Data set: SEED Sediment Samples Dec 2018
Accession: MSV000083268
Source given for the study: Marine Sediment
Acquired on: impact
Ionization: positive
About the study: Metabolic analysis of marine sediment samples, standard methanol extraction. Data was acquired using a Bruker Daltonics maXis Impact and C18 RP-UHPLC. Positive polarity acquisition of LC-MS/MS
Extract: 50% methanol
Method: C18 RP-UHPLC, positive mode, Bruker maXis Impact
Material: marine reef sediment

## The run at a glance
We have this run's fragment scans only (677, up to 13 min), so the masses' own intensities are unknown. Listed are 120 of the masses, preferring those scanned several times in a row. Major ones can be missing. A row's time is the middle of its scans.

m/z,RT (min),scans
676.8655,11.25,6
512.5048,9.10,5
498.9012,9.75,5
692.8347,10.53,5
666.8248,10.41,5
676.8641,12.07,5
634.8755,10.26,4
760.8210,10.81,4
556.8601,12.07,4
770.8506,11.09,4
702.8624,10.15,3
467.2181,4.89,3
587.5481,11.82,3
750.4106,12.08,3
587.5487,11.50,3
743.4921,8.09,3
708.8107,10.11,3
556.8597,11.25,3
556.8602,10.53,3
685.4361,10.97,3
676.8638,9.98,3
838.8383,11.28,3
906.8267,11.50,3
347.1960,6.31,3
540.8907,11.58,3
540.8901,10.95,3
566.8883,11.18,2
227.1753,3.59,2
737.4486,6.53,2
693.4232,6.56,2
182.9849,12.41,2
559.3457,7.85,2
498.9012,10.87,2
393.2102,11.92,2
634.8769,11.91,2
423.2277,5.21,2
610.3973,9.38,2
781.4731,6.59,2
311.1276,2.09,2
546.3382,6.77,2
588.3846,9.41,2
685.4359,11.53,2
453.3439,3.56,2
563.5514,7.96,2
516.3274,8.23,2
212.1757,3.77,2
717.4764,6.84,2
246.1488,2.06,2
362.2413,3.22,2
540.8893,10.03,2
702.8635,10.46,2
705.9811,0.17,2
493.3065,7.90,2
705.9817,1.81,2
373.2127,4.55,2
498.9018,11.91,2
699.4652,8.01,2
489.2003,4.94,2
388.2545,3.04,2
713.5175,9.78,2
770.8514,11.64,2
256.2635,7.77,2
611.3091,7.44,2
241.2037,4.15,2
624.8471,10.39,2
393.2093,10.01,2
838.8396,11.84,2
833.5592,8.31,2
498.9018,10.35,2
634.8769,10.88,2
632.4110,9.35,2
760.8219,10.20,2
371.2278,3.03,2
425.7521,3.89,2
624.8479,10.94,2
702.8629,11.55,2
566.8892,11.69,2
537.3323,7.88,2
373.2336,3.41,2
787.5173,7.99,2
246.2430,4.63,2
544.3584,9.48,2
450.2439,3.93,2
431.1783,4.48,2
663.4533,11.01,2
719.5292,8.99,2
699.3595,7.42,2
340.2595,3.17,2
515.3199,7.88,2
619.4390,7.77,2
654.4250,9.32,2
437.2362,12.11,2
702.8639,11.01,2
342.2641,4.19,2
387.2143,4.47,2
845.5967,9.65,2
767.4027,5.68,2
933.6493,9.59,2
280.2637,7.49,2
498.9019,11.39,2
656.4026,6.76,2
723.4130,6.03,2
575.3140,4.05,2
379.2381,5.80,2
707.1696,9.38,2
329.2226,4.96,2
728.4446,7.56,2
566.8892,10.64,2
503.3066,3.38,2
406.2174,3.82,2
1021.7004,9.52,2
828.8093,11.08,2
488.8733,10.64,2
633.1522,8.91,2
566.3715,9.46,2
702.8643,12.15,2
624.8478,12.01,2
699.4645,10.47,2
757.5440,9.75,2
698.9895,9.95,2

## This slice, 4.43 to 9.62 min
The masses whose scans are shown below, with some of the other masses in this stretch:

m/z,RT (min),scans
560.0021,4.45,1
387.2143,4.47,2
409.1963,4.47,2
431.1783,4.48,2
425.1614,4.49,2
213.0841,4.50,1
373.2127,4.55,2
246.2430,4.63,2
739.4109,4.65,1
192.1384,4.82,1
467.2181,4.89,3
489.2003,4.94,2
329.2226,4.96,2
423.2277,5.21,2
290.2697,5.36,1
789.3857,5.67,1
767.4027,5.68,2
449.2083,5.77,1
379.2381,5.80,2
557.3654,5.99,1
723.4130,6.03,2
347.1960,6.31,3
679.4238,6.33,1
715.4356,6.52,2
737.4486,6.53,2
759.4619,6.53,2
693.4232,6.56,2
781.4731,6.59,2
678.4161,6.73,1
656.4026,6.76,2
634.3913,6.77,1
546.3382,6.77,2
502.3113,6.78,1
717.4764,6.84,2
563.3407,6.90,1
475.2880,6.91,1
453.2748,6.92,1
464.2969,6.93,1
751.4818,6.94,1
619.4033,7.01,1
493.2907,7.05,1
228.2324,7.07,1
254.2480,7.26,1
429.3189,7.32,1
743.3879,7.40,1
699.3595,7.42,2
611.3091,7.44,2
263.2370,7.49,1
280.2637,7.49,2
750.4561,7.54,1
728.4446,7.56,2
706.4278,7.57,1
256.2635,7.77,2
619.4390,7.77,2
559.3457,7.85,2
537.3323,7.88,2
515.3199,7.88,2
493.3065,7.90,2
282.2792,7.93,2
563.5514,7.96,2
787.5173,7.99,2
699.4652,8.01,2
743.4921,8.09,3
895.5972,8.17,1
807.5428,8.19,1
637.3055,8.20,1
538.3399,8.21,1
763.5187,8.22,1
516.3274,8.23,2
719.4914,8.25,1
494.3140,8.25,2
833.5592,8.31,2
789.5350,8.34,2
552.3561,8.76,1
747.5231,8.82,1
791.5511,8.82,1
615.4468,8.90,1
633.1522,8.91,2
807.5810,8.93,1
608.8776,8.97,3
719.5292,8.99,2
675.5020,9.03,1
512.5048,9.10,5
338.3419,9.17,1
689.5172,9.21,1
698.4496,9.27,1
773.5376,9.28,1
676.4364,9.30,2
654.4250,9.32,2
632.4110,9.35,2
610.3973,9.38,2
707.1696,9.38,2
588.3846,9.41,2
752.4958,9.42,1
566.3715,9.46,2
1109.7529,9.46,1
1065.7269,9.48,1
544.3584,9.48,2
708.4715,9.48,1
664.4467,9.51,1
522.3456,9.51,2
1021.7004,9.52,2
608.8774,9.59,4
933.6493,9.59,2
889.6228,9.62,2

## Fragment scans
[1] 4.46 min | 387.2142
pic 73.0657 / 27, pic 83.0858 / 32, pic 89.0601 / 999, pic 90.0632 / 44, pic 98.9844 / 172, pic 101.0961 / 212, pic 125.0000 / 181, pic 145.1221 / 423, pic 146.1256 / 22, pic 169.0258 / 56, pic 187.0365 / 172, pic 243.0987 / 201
Likely bis[2-(2-butoxyethoxy)ethyl] hydrogen phosphate, CCCCOCCOCCOP(=O)(O)OCCOCCOCCCC (C16H35O8P, [M+H]+).
Candidates for C16H35O8P [M+H]+, with the chance of each:
bis[2-(2-butoxyethoxy)ethyl] hydrogen phosphate, CCCCOCCOCCOP(=O)(O)OCCOCCOCCCC 0.70
none of these 0.30

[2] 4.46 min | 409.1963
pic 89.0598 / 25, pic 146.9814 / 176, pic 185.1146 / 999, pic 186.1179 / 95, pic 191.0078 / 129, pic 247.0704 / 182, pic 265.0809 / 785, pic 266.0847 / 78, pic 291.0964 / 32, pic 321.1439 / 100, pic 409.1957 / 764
Comes out with scan 1, and together they fit one molecule, C16H35O8P, as [M+H]+ there and [M+Na]+ here. Assigned ions: 265.0809 C8H19NaO6P+, 247.0704 C8H17NaO5P+, 185.1146 C8H18NaO3+. [M+Na]+ of C16H35O8P; best candidate, uncertain: bis[2-(2-butoxyethoxy)ethyl] hydrogen phosphate, CCCCOCCOCCOP(=O)(O)OCCOCCOCCCC.
Candidates for C16H35O8P [M+Na]+, with the chance of each:
bis[2-(2-butoxyethoxy)ethyl] hydrogen phosphate, CCCCOCCOCCOP(=O)(O)OCCOCCOCCCC 0.69
none of these 0.31

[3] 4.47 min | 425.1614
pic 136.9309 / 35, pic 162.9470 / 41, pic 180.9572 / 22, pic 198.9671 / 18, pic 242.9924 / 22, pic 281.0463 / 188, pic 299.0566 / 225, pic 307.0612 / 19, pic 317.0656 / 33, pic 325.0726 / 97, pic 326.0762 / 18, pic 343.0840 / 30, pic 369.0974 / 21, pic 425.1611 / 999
Likely metal adduct ion.

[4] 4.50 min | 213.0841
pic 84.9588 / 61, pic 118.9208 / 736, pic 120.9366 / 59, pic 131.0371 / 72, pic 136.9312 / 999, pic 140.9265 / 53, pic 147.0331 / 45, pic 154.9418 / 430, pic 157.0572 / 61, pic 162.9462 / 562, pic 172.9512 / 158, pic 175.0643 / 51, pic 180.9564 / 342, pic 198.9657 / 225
Likely inorganic or metal-containing ion.

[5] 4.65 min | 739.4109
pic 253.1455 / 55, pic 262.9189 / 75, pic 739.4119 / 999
Ion formula C33H64NaO16+; adduct and structure open. This ion alone may not settle the call.

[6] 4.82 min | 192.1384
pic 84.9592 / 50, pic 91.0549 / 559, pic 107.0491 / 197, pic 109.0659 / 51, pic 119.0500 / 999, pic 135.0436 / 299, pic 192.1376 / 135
Ion formula C12H18NO+; adduct and structure open. This scan alone may not settle the call.

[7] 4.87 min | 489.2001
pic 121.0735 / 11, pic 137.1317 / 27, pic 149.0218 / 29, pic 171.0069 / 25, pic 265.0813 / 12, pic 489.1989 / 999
Best ion formula, uncertain: C26H30N2NaO6+. This scan alone may not settle the call.

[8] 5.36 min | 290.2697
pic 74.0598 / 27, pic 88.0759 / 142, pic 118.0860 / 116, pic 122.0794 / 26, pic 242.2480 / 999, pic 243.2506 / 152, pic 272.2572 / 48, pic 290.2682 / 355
Fragment formulas: 242.2480 C15H32NO+, 118.0860 C5H12NO2+, 88.0759 C4H10NO+. Likely formula C16H35NO3 ([M+H]+, ion C16H36NO3+).
Candidates for C16H35NO3 [M+H]+, with the chance of each:
N,N-bis(2-hydroxyethyl)dodecan-1-amine oxide, CCCCCCCCCCCC[N+]([O-])(CCO)CCO 0.46
none of these 0.54

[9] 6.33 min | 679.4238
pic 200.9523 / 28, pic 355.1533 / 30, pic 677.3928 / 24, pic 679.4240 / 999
Best ion formula, uncertain: C42H55N4O4+. This scan alone may not settle the call.

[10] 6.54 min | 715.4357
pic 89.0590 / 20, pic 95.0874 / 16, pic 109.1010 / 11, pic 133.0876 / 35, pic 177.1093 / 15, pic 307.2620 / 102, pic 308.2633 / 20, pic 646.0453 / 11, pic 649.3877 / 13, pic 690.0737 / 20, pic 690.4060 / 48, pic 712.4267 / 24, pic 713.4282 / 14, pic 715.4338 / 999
Fragments with one fitting formula: 109.1010 C8H13+, 89.0590 C4H9O2+. Possible markers: 89.0590 (polyethylene glycol unit).

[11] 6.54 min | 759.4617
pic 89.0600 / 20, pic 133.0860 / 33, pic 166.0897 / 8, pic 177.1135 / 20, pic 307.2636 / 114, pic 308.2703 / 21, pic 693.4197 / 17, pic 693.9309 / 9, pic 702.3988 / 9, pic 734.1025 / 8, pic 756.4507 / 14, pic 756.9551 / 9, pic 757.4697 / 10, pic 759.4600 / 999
Fragments with one fitting formula: 133.0860 C6H13O3+, 89.0600 C4H9O2+. Possible markers: 133.0860 (polyethylene glycol unit), 89.0600 (polyethylene glycol unit).

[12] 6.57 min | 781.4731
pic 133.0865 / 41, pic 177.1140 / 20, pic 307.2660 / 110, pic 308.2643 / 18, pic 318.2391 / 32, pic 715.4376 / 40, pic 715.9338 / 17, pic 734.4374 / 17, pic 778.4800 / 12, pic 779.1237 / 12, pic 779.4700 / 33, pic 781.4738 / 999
Best ion formula, uncertain: C42H69O13+. This scan alone may not settle the call.

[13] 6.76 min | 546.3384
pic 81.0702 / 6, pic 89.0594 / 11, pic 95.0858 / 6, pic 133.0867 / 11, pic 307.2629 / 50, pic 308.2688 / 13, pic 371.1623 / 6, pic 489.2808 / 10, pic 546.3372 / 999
Fragments with one fitting formula: 95.0858 C7H11+, 89.0594 C4H9O2+, 81.0702 C6H9+. Possible markers: 89.0594 (polyethylene glycol unit).

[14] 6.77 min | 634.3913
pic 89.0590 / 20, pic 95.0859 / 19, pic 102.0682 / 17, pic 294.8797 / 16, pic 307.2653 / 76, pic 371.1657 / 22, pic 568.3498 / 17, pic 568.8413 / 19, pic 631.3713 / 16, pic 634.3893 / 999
Fragments with one fitting formula: 95.0859 C7H11+, 89.0590 C4H9O2+. Possible markers: 89.0590 (polyethylene glycol unit).

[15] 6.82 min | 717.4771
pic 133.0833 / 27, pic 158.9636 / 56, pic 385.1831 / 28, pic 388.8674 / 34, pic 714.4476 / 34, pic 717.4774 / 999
Best ion formula, uncertain: C44H66N2O4P+. This scan alone may not settle the call.

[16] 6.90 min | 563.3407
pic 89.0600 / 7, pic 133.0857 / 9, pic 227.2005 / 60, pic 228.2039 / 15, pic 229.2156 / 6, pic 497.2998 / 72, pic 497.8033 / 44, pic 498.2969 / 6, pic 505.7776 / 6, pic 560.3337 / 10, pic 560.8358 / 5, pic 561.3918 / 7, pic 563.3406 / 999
Fragments with one fitting formula: 133.0857 C6H13O3+, 89.0600 C4H9O2+.

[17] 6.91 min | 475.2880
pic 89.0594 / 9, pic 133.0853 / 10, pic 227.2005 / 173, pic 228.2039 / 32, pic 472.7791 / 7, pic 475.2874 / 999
Candidate ion formulas, none certain: C28H43O4S+, score 0.57. Top candidate: [M+H]+ of C28H42O4S.

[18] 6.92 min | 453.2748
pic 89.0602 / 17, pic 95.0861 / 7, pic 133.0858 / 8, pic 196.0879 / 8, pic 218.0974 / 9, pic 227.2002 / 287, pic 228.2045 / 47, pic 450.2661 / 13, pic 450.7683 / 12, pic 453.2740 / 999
[M+H]+ of C27H36N2O4; best candidate, uncertain: Repaglinide, CCOc1cc(CC(=O)NC(CC(C)C)c2ccccc2N2CCCCC2)ccc1C(=O)O. This scan alone may not settle the call.
Candidates for C27H36N2O4 [M+H]+, with the chance of each:
Repaglinide, CCOc1cc(CC(=O)NC(CC(C)C)c2ccccc2N2CCCCC2)ccc1C(=O)O 0.56
none of these 0.44

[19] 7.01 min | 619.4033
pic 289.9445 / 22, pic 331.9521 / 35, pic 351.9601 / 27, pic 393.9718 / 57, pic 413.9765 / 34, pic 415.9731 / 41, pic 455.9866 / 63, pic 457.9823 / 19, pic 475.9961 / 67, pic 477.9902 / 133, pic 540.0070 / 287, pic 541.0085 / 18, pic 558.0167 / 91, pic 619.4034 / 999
Best ion formula, uncertain: C30H60NaO11+.

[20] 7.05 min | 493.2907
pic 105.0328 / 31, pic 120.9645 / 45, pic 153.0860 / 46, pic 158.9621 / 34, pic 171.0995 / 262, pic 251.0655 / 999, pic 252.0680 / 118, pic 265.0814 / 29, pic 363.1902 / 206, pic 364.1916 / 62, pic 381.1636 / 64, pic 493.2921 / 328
Assigned product ions: 363.1902 C15H33NaO6P+, 251.0655 C7H17NaO6P+, 171.0995 C7H16NaO3+. Likely formula C22H47O8P ([M+Na]+, ion C22H47NaO8P+).

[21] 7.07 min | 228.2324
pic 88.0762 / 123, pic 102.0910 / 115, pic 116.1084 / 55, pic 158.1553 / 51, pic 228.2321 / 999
Likely Tetradecanamide, CCCCCCCCCCCCCC(N)=O or a close isomer (C14H29NO, [M+H]+).

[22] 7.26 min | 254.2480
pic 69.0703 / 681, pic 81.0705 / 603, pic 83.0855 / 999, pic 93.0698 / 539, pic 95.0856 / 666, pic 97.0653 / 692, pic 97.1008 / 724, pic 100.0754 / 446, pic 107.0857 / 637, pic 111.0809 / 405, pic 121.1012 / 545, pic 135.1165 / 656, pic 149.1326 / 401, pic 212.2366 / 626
Ion formula C16H32NO+; adduct and structure open.

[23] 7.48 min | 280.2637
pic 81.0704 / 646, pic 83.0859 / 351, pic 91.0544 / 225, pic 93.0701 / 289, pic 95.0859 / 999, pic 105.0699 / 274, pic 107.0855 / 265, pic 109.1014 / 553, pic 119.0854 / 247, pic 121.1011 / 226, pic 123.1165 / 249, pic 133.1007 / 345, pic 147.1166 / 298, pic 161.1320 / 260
Fragment formulas: 147.1166 C11H15+, 133.1007 C10H13+, 109.1014 C8H13+, 95.0859 C7H11+, 83.0859 C6H11+, 81.0704 C6H9+. Probably FA 18:2 amide, C18H33NO, as [M+H]+.

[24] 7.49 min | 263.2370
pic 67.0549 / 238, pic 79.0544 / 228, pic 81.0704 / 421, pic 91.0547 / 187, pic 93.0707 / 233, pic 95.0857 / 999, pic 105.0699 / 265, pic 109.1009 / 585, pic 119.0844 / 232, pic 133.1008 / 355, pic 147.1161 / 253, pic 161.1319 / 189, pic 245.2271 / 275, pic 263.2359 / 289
Comes out with scan 23, and together they fit one molecule, C18H33NO, as [M+H]+ there and [M+H-NH3]+ here. So this ion is probably C18H31O+.

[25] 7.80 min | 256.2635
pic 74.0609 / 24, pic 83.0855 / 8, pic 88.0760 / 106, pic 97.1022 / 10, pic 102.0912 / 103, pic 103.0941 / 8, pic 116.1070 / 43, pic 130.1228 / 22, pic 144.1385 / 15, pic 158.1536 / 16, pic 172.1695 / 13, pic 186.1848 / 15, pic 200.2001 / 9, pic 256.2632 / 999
Assigned product ions: 116.1070 C6H14NO+, 102.0912 C5H12NO+, 88.0760 C4H10NO+. Likely Palmitamide, CCCCCCCCCCCCCCCC(N)=O or a close isomer (C16H33NO, [M+H]+). Likely class: Fatty Acyls.

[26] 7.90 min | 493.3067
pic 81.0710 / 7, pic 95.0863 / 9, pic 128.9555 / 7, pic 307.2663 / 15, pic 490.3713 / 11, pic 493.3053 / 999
Best ion formula, uncertain: C30H41N2O4+.

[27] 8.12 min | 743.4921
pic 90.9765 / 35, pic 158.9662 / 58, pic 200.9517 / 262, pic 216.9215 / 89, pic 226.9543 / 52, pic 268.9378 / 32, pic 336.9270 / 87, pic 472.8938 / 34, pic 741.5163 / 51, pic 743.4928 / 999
Best ion formula, uncertain: C38H72NaO12+. This ion alone may not settle the call.

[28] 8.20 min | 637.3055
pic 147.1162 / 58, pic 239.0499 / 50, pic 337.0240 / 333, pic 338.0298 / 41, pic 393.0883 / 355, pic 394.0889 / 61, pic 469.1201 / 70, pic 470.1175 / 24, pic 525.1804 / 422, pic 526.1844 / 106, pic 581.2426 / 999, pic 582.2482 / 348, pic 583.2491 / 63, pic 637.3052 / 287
Fragment formulas: 581.2426 C29H43O8P2+, 525.1804 C25H35O8P2+, 337.0240 C11H15O8P2+, 147.1162 C11H15+. Best ion formula, uncertain: C33H51O8P2+.
Candidates for C33H50O8P2 [M+H]+, with the chance of each:
CC(C)(C)c1ccc(OP2(=O)OCC3(CO2)COP(=O)(Oc2ccc(C(C)(C)C)cc2C(C)(C)C)OC3)c(C(C)(C)C)c1 0.47
none of these 0.53

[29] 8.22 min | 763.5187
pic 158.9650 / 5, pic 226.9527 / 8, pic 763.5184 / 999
Best ion formula, uncertain: C38H76NaO13+. This scan alone may not settle the call.

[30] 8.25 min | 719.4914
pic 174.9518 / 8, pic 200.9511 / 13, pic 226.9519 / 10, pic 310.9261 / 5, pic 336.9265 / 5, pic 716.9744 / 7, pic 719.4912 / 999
Best ion formula, uncertain: C36H72NaO12+. This ion alone may not settle the call.

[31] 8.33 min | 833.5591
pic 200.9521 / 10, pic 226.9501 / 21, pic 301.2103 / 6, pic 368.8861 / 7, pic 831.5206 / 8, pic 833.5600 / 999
Best ion formula, uncertain: C42H82NaO14+. This ion alone may not settle the call.

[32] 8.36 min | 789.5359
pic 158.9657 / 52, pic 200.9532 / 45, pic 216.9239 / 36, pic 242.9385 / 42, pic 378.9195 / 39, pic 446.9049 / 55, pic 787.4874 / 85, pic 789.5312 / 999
Best ion formula, uncertain: C40H78NaO13+. This ion alone may not settle the call.

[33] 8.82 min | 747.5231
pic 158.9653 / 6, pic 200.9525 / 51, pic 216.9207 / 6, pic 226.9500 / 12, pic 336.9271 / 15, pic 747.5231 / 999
Best ion formula, uncertain: C38H76NaO12+. This scan alone may not settle the call.

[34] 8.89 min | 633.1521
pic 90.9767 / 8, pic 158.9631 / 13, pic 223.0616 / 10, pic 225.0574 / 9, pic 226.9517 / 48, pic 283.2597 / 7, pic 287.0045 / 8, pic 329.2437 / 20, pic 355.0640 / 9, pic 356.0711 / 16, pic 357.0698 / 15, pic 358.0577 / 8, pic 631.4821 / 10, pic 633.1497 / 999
Best ion formula, uncertain: C33H31Cl2N4O3S+. This scan alone may not settle the call.
Candidates for C33H30Cl2N4O3S [M+H]+, with the chance of each:
Cc1cc(C)c(C2C(C#N)=C(N)N(c3ccc(Cl)c([N+](=O)[O-])c3)C3=C2C(=O)CC(C)(C)C3)cc1CSc1ccc(Cl)cc1 0.07
Cc1cc(CSc2ccc(Cl)cc2)c(C)c(C2C(C#N)=C(N)N(c3cc([N+](=O)[O-])ccc3Cl)C3=C2C(=O)CC(C)(C)C3)c1 0.04
Cc1cc(C)c(C2C(C#N)=C(N)N(c3cc([N+](=O)[O-])ccc3Cl)C3=C2C(=O)CC(C)(C)C3)cc1CSc1ccc(Cl)cc1 0.03
Cc1cc(C)c(C2C(C#N)=C(N)N(c3ccc(Cl)cc3[N+](=O)[O-])C3=C2C(=O)CC(C)(C)C3)cc1CSc1ccc(Cl)cc1 0.03
none of these 0.83

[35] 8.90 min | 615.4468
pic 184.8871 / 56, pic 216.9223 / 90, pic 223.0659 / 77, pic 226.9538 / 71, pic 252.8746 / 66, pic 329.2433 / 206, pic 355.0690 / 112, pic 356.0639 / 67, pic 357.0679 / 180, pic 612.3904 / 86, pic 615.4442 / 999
Likely siloxane background ion. This scan alone may not settle the call.

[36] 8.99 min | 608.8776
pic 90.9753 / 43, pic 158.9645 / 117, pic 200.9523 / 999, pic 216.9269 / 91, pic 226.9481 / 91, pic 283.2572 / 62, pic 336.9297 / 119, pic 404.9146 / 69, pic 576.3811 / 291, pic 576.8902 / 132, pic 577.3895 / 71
Likely inorganic or metal-containing ion.

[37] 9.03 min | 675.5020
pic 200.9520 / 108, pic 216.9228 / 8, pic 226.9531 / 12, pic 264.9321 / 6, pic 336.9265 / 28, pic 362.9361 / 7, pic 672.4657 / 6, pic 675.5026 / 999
Likely inorganic or metal-containing ion.

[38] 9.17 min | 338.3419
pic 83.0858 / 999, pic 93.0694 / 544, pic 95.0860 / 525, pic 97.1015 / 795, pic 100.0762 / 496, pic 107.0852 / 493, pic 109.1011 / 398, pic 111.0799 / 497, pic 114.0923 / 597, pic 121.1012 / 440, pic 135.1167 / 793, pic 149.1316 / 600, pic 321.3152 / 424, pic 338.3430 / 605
Likely formula C22H43NO ([M+H]+, ion C22H44NO+).

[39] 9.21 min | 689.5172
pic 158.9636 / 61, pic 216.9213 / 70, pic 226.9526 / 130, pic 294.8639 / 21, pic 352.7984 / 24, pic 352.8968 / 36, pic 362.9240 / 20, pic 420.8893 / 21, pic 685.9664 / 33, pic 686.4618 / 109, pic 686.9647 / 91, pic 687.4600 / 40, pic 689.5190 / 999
Likely inorganic or metal-containing ion.

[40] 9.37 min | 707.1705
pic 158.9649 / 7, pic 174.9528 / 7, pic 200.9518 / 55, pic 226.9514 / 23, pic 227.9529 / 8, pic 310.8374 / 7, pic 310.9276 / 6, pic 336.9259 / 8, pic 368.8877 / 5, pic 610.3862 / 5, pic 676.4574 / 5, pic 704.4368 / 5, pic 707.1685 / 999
Likely siloxane background ion. This scan alone may not settle the call.

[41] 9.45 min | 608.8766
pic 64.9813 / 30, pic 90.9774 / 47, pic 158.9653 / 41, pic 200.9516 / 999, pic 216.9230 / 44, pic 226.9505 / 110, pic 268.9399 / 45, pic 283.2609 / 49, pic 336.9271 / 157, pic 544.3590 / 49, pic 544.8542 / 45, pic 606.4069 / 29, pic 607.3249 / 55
Likely inorganic or metal-containing ion.

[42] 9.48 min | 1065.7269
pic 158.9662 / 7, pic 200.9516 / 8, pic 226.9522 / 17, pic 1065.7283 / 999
Best ion formula, uncertain: C56H105O18+. This ion alone may not settle the call.

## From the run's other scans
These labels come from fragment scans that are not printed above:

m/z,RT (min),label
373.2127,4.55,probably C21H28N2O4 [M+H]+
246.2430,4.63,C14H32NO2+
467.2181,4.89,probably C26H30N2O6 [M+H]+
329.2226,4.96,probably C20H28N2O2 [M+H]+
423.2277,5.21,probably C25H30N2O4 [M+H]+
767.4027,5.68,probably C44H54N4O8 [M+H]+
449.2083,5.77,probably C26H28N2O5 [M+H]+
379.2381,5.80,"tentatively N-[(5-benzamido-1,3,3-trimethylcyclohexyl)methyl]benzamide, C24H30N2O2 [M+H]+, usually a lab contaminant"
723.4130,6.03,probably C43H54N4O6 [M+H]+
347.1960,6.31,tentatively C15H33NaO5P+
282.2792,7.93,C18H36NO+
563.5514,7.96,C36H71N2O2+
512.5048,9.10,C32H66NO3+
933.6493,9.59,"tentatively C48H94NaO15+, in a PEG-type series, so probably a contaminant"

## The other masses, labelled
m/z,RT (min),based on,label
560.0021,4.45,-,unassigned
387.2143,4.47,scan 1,"likely bis[2-(2-butoxyethoxy)ethyl] hydrogen phosphate, C16H35O8P [M+H]+, usually a lab contaminant"
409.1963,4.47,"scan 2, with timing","probably [M+Na]+ of the molecule that gives 387.2143 (C16H35O8P), usually a lab contaminant"
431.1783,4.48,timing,"probably [M+2Na-H]+ of the molecule that gives 387.2143 (C16H35O8P), usually a lab contaminant"
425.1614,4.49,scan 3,probably a metal adduct ion
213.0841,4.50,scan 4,probably an inorganic or metal-containing ion
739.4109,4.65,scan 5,probably C33H64NaO16+
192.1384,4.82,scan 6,probably C12H18NO+
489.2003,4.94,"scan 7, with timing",probably [M+Na]+ of the molecule that gives 467.2181 (C26H30N2O6)
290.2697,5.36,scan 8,probably C16H35NO3 [M+H]+
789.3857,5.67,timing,probably [M+Na]+ of the molecule that gives 767.4027 (C44H54N4O8)
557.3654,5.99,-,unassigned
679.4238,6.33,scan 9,tentatively C42H55N4O4+
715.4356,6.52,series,"probably an ethoxylated polymer, one of a series 44.026 Da apart in neutral mass"
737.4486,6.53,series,"probably an ethoxylated polymer, one of a series 44.026 Da apart in neutral mass"
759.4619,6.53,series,"probably an ethoxylated polymer, one of a series 44.026 Da apart in neutral mass"
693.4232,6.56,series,"probably an ethoxylated polymer, one of a series 44.026 Da apart in neutral mass"
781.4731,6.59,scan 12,"tentatively C42H69O13+, in a PEG-type series, so probably a contaminant"
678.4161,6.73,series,"probably an ethoxylated polymer, one of a series 44.026 Da apart in neutral mass"
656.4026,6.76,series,"probably an ethoxylated polymer, one of a series 44.026 Da apart in neutral mass"
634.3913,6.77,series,"probably an ethoxylated polymer, one of a series 44.026 Da apart in neutral mass"
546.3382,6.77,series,"probably an ethoxylated polymer, one of a series 44.026 Da apart in neutral mass"
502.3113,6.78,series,"probably an ethoxylated polymer, one of a series 44.026 Da apart in neutral mass"
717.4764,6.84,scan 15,tentatively C44H66N2O4P+
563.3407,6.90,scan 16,unassigned
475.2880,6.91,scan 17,unassigned
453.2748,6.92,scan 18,"tentatively Repaglinide, C27H36N2O4 [M+H]+"
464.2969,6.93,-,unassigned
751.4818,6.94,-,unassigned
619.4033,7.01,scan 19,tentatively C30H60NaO11+
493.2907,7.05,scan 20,probably C22H47O8P [M+Na]+
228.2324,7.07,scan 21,"likely Tetradecanamide or an isomer, C14H29NO [M+H]+, usually a lab contaminant"
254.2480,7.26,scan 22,C16H32NO+
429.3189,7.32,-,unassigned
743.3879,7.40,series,"probably an ethoxylated polymer, one of a series 44.026 Da apart in neutral mass"
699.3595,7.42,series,"probably an ethoxylated polymer, one of a series 44.026 Da apart in neutral mass"
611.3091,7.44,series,"probably an ethoxylated polymer, one of a series 44.026 Da apart in neutral mass"
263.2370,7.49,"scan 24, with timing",probably [M+H-NH3]+ of the molecule that gives 280.2637 (likely FA 18:2 amide)
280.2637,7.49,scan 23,"likely FA 18:2 amide, C18H33NO [M+H]+"
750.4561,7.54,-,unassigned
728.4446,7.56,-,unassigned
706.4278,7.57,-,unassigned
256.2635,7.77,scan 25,"likely Palmitamide or an isomer, C16H33NO [M+H]+, usually a lab contaminant"
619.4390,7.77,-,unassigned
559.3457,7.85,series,"probably an ethoxylated polymer, one of a series 44.026 Da apart in neutral mass"
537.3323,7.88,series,"probably an ethoxylated polymer, one of a series 44.026 Da apart in neutral mass"
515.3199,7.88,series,"probably an ethoxylated polymer, one of a series 44.026 Da apart in neutral mass"
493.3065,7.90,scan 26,tentatively C30H41N2O4+
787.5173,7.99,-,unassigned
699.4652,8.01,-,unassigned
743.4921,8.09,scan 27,tentatively C38H72NaO12+
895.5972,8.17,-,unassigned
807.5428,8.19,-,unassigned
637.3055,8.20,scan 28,tentatively C33H51O8P2+
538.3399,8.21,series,"probably an ethoxylated polymer, one of a series 44.026 Da apart in neutral mass"
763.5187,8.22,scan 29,tentatively C38H76NaO13+
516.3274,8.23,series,"probably an ethoxylated polymer, one of a series 44.026 Da apart in neutral mass"
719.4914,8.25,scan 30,tentatively C36H72NaO12+
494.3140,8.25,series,"probably an ethoxylated polymer, one of a series 44.026 Da apart in neutral mass"
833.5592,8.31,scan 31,tentatively C42H82NaO14+
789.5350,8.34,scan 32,tentatively C40H78NaO13+
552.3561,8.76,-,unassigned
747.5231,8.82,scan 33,tentatively C38H76NaO12+
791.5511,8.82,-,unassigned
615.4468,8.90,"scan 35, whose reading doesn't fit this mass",unassigned
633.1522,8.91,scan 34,tentatively C33H31Cl2N4O3S+
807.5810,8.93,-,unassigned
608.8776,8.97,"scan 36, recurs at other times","probably an inorganic or metal-containing ion (perhaps background, or a peak's tail)"
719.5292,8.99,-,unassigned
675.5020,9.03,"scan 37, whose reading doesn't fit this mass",unassigned
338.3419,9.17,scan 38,probably C22H43NO [M+H]+
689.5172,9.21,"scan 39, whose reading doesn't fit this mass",unassigned
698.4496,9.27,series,"probably an ethoxylated polymer, one of a series 44.026 Da apart in neutral mass"
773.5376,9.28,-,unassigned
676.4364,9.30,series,"probably an ethoxylated polymer, one of a series 44.026 Da apart in neutral mass"
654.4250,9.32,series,"probably an ethoxylated polymer, one of a series 44.026 Da apart in neutral mass"
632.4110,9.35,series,"probably an ethoxylated polymer, one of a series 44.026 Da apart in neutral mass"
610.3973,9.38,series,"probably an ethoxylated polymer, one of a series 44.026 Da apart in neutral mass"
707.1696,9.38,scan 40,probably a siloxane background ion
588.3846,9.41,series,"probably an ethoxylated polymer, one of a series 44.026 Da apart in neutral mass"
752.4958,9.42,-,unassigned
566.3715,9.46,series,"probably an ethoxylated polymer, one of a series 44.026 Da apart in neutral mass"
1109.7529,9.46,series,"probably an ethoxylated polymer, one of a series 44.026 Da apart in neutral mass"
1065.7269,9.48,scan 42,"tentatively C56H105O18+, in a PEG-type series, so probably a contaminant"
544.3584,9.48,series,"probably an ethoxylated polymer, one of a series 44.026 Da apart in neutral mass"
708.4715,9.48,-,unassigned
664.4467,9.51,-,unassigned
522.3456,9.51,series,"probably an ethoxylated polymer, one of a series 44.026 Da apart in neutral mass"
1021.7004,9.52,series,"probably an ethoxylated polymer, one of a series 44.026 Da apart in neutral mass"
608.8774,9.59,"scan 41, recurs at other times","probably an inorganic or metal-containing ion (perhaps background, or a peak's tail)"
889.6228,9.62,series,"probably an ethoxylated polymer, one of a series 44.026 Da apart in neutral mass"

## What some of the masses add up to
- At 4.47 min, 3 masses probably come from one molecule, likely bis[2-(2-butoxyethoxy)ethyl] hydrogen phosphate (C16H35O8P), usually a lab contaminant: 387.2143 [M+H]+, 409.1963 [M+Na]+ and 431.1783 [M+2Na-H]+.
- At 4.89 min, 2 masses probably come from one molecule, C26H30N2O6: 467.2181 [M+H]+ and 489.2003 [M+Na]+.
- At 5.68 min, 2 masses probably come from one molecule, C44H54N4O8: 767.4027 [M+H]+ and 789.3857 [M+Na]+.
- At 7.49 min, 2 masses probably come from one molecule, likely FA 18:2 amide (C18H33NO): 280.2637 [M+H]+ and 263.2370 [M+H-NH3]+.